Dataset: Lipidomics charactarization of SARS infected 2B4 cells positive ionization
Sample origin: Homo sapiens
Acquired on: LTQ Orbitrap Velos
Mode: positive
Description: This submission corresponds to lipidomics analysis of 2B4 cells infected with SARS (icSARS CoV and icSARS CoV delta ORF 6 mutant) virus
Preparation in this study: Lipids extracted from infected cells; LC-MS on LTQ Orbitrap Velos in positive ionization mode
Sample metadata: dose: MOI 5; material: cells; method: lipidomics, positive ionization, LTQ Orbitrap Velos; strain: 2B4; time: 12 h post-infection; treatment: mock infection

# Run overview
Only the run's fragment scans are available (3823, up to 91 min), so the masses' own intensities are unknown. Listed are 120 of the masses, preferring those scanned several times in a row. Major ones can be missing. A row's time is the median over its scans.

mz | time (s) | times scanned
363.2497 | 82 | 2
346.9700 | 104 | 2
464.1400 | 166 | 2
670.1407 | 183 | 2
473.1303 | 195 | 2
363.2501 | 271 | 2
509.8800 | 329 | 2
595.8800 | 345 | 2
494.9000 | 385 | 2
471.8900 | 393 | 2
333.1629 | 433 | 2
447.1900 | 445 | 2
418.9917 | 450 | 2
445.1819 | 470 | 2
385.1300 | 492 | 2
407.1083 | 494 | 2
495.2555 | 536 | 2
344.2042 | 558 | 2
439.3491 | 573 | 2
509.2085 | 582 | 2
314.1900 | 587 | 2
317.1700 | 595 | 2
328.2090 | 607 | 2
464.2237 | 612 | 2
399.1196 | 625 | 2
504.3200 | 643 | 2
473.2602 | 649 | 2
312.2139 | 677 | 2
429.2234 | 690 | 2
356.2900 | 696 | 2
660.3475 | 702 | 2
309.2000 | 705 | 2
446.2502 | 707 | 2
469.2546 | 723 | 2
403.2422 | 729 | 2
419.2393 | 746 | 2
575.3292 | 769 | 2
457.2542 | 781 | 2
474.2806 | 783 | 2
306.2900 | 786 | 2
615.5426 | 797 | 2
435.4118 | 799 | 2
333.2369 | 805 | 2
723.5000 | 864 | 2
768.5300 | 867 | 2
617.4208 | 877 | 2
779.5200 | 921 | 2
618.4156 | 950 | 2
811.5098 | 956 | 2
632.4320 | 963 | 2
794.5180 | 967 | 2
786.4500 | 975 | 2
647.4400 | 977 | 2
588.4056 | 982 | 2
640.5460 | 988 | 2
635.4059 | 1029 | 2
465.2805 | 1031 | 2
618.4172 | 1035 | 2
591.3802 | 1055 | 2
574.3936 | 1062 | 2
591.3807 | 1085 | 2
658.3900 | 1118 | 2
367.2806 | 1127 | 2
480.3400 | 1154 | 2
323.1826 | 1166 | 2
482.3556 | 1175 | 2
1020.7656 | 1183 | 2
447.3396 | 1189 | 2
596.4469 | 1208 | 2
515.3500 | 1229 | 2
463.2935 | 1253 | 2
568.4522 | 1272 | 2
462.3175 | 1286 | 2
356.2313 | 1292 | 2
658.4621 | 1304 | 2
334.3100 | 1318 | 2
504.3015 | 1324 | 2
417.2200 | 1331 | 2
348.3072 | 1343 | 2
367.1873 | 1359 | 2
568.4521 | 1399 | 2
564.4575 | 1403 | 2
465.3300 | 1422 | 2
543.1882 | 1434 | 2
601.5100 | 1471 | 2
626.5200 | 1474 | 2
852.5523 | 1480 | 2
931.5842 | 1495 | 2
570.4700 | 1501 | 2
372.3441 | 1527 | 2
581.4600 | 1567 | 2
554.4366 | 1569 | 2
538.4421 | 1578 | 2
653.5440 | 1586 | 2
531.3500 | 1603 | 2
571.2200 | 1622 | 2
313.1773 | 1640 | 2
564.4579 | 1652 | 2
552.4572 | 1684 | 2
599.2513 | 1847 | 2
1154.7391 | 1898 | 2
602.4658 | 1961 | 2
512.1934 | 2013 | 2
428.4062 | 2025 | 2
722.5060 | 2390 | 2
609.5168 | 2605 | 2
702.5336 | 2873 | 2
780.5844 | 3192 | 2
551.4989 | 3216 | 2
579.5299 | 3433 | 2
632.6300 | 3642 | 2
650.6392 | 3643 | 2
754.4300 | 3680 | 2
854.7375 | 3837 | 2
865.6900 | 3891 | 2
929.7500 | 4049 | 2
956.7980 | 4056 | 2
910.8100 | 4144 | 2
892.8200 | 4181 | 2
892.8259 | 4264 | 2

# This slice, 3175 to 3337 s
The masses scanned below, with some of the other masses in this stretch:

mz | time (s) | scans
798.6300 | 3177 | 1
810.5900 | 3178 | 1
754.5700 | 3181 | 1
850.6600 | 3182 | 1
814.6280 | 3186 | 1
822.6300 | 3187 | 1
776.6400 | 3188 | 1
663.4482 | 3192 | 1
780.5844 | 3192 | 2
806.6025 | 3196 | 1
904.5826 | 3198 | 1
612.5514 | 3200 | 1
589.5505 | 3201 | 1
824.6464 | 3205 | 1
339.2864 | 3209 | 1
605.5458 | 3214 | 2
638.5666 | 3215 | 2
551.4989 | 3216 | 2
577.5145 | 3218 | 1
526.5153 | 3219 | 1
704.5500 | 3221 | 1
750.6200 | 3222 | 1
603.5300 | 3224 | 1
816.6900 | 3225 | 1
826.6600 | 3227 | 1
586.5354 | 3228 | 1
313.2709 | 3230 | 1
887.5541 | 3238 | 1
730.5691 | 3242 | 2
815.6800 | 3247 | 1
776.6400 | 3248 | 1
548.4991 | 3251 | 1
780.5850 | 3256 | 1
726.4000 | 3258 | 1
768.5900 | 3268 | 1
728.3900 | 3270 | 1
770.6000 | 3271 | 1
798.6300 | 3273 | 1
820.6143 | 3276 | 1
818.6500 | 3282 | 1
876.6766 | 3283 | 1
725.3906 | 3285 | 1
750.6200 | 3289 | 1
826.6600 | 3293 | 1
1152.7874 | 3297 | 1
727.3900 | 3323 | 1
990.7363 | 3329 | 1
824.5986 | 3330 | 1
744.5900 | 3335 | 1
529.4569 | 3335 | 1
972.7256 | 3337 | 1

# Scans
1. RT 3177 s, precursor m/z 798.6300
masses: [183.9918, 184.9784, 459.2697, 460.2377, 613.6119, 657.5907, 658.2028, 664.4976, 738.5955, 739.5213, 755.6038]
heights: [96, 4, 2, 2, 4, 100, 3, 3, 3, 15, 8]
Best ion formula, uncertain: C46H89NO7P+. A better scan would help confirm this.

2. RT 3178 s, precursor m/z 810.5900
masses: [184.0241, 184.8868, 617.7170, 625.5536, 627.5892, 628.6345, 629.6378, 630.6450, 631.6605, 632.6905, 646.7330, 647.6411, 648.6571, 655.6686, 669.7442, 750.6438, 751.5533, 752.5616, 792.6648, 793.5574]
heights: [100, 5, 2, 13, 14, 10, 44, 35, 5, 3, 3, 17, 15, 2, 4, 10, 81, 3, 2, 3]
Best ion formula, uncertain: C46H85NO8P+. A better scan would help confirm this.

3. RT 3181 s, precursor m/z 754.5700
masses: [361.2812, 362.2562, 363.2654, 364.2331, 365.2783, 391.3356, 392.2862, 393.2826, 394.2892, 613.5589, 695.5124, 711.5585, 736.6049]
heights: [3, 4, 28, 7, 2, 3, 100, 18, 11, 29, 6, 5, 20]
Best ion formula, uncertain: C43H81NO7P+. A better scan would help confirm this.

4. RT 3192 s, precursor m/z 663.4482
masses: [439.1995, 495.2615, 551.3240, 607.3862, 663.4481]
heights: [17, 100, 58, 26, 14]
Likely Tris(2,4-di-tert-butylphenyl)phosphate, CC(C)(C)c1ccc(OP(=O)(Oc2ccc(C(C)(C)C)cc2C(C)(C)C)Oc2ccc(C(C)(C)C)cc2C(C)(C)C)c(C(C)(C)C)c1 or a close isomer (C42H63O4P, [M+H]+).
Chance of each structure for C42H63O4P [M+H]+: Tris(2,4-di-tert-butylphenyl)phosphate, CC(C)(C)c1ccc(OP(=O)(Oc2ccc(C(C)(C)C)cc2C(C)(C)C)Oc2ccc(C(C)(C)C)cc2C(C)(C)C)c(C(C)(C)C)c1 (0.40) | tris(3,5-ditert-butylphenyl) phosphate, CC(C)(C)c1cc(OP(=O)(Oc2cc(C(C)(C)C)cc(C(C)(C)C)c2)Oc2cc(C(C)(C)C)cc(C(C)(C)C)c2)cc(C(C)(C)C)c1 (0.04) | none of these (0.56)
Annotated peaks: 439.1995: C26H32O4P+ | 495.2615: C30H40O4P+ | 551.3240: C34H48O4P+ | 607.3862: C38H56O4P+ (C4H8 lost) | 663.4481: C42H64O4P+ precursor

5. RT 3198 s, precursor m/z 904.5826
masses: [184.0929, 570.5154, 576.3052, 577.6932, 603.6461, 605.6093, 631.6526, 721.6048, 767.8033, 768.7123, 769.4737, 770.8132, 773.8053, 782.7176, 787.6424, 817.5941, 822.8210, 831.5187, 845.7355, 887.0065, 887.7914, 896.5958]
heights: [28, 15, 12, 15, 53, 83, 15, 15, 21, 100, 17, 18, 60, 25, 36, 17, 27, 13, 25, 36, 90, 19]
Best ion formula, uncertain: C47H87NO13P+. Some main peaks are unassigned, so the spectrum may be mixed.

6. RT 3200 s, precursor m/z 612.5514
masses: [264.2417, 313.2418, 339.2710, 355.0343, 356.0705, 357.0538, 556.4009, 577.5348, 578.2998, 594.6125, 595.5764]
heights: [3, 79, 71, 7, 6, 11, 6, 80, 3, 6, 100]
Composition C37H74NO5+; not identified further. A better scan would help confirm this. Some main peaks are unassigned, so the spectrum may be mixed.

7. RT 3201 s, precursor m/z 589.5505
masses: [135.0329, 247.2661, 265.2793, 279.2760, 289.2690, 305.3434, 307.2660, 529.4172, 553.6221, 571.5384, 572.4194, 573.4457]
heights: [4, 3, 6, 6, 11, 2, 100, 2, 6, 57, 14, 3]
Composition C39H73O3+; not identified further. A better scan would help confirm this.

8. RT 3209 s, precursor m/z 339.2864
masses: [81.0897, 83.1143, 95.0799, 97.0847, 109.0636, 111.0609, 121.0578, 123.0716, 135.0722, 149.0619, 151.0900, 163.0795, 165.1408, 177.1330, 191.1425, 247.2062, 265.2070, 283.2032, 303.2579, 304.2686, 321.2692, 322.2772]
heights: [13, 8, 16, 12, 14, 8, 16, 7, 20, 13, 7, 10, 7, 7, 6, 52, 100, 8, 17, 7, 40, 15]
Best ion formula, uncertain: C21H39O3+. A better scan would help confirm this. Some main peaks are unassigned, so the spectrum may be mixed.

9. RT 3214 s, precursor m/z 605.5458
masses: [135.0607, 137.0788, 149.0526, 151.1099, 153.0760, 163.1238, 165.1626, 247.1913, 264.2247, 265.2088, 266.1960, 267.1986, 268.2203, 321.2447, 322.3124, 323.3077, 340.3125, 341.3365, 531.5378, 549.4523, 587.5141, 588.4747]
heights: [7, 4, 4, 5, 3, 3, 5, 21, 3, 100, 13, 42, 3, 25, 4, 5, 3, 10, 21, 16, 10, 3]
Composition C39H73O4+; not identified further. A better scan would help confirm this.

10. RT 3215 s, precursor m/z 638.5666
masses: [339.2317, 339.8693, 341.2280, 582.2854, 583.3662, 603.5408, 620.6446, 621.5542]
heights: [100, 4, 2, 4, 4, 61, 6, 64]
Best ion formula, uncertain: C39H76NO5+. A better scan would help confirm this. Some main peaks are unassigned, so the spectrum may be mixed.

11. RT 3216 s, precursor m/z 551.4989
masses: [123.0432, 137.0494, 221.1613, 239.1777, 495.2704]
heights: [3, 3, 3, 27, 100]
Composition C35H67O4+; not identified further. A better scan would help confirm this.

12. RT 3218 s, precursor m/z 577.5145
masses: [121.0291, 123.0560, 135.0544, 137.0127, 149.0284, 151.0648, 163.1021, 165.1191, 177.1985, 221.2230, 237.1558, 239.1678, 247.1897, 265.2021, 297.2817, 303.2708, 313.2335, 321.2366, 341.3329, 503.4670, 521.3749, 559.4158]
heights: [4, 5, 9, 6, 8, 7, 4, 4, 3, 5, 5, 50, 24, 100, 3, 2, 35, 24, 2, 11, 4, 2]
Composition C37H69O4+; not identified further. A better scan would help confirm this.

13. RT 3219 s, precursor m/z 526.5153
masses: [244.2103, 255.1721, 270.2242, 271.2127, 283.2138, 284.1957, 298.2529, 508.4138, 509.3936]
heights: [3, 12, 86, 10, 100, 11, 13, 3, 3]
Composition C33H68NO3+; not identified further. A better scan would help confirm this.

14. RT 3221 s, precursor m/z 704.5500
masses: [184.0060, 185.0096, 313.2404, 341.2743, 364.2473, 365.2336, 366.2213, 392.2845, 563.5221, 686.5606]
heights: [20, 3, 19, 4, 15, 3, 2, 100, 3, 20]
Best ion formula, uncertain: C39H79NO7P+. A better scan would help confirm this. Some main peaks are unassigned, so the spectrum may be mixed.

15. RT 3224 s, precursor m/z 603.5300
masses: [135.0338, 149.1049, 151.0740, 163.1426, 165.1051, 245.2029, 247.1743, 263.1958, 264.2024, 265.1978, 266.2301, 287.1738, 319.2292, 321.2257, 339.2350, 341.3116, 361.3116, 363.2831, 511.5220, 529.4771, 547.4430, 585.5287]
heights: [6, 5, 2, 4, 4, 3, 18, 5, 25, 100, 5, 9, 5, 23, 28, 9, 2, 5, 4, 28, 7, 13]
Best ion formula, uncertain: C39H71O4+. A better scan would help confirm this.

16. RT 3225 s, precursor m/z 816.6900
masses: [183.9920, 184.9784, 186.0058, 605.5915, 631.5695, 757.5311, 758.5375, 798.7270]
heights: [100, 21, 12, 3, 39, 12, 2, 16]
Best ion formula, uncertain: C51H92NO6+. What was isolated is the M+2 isotope of that ion.

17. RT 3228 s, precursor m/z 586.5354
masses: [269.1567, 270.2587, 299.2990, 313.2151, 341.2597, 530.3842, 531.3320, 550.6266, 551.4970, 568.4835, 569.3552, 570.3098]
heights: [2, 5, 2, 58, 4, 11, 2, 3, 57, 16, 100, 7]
Best ion formula, uncertain: C35H72NO5+.

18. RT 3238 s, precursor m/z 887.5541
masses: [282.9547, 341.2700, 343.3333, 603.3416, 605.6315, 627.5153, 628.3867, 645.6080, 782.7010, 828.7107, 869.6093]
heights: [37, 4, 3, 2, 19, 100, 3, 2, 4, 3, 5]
Tentatively the lipid PI 38:4 (C47H83O13P, [M+H]+).
Annotated peaks: 627.5153: C37H71O7+

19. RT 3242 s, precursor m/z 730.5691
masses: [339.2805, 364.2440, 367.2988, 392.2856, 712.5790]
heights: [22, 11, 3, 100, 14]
Composition C41H81NO7P+; not identified further.

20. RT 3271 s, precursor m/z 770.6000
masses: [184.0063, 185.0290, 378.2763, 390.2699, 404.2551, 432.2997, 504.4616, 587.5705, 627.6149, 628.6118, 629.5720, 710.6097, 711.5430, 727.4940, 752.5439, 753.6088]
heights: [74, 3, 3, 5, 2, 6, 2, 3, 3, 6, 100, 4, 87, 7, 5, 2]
Best ion formula, uncertain: C44H85NO7P+.

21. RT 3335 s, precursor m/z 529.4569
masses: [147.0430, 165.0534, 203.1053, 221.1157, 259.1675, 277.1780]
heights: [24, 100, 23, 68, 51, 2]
[M+H]+ of C35H60O3; a weak lead is CCCCCCCCCCCCCCCCCCOC(=O)C=Cc1cc(C(C)(C)C)c(O)c(C(C)(C)C)c1 or something close to it. Likely class: Fatty Acyls.
Annotated peaks: 147.0430: C9H7O2+ | 165.0534: C9H9O3+ | 203.1053: C13H15O2+ | 221.1157: C13H17O3+ | 259.1675: C17H23O2+

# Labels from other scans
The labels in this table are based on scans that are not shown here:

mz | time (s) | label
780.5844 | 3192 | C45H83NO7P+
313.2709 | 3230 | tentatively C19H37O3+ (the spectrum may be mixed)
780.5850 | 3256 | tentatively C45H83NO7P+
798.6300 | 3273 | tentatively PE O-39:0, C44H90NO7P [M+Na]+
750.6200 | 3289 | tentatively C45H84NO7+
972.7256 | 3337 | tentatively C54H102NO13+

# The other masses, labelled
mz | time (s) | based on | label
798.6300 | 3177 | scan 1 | tentatively C46H89NO7P+
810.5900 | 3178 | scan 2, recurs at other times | tentatively C46H85NO8P+ (perhaps background, or a peak's tail)
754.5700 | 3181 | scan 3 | tentatively C43H81NO7P+
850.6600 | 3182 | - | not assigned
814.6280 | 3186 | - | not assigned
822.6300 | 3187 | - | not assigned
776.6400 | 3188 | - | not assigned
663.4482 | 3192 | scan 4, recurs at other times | likely Tris(2,4-di-tert-butylphenyl)phosphate or an isomer, C42H63O4P [M+H]+, usually a lab contaminant (perhaps background, or a peak's tail)
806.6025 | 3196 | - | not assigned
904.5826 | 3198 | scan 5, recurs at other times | tentatively C47H87NO13P+ (the spectrum may be mixed) (perhaps background, or a peak's tail)
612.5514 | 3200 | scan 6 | probably C37H74NO5+ (the spectrum may be mixed)
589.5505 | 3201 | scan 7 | probably C39H73O3+
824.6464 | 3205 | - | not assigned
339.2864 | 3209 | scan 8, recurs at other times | tentatively C21H39O3+ (the spectrum may be mixed) (perhaps background, or a peak's tail)
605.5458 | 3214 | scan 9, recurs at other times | probably C39H73O4+ (perhaps background, or a peak's tail)
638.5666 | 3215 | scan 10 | tentatively C39H76NO5+ (the spectrum may be mixed)
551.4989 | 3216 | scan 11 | probably C35H67O4+
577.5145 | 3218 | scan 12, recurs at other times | probably C37H69O4+ (perhaps background, or a peak's tail)
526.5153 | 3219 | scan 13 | probably C33H68NO3+
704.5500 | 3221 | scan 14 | tentatively C39H79NO7P+ (the spectrum may be mixed)
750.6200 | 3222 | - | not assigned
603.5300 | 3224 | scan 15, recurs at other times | tentatively C39H71O4+ (perhaps background, or a peak's tail)
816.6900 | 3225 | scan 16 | perhaps an isotope peak of C51H92NO6+
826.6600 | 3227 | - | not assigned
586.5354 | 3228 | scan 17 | tentatively C35H72NO5+
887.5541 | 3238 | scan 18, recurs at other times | tentatively PI 38:4, C47H83O13P [M+H]+ (perhaps background, or a peak's tail)
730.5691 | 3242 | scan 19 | probably C41H81NO7P+
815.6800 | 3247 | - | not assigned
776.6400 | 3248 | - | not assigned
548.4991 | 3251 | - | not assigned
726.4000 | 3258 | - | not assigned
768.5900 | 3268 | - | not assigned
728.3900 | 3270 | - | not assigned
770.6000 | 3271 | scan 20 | tentatively C44H85NO7P+
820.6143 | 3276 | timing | probably [M+2Na-H]+ of the molecule that gives 798.6300 (tentatively PE O-39:0)
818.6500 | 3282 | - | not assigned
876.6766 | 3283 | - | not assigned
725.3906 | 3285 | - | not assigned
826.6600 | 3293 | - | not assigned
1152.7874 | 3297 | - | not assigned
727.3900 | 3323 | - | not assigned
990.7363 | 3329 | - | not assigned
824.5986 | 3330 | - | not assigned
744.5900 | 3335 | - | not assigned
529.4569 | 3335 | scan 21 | tentatively CCCCCCCCCCCCCCCCCCOC(=O)C=Cc1cc(C(C)(C)C)c(O)c(C(C)(C)C)c1 or an isomer, C35H60O3 [M+H]+, usually a lab contaminant

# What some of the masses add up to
- At 3273 s, 2 masses probably come from one molecule, tentatively PE O-39:0 (C44H90NO7P): 798.6300 [M+Na]+ and 820.6143 [M+2Na-H]+.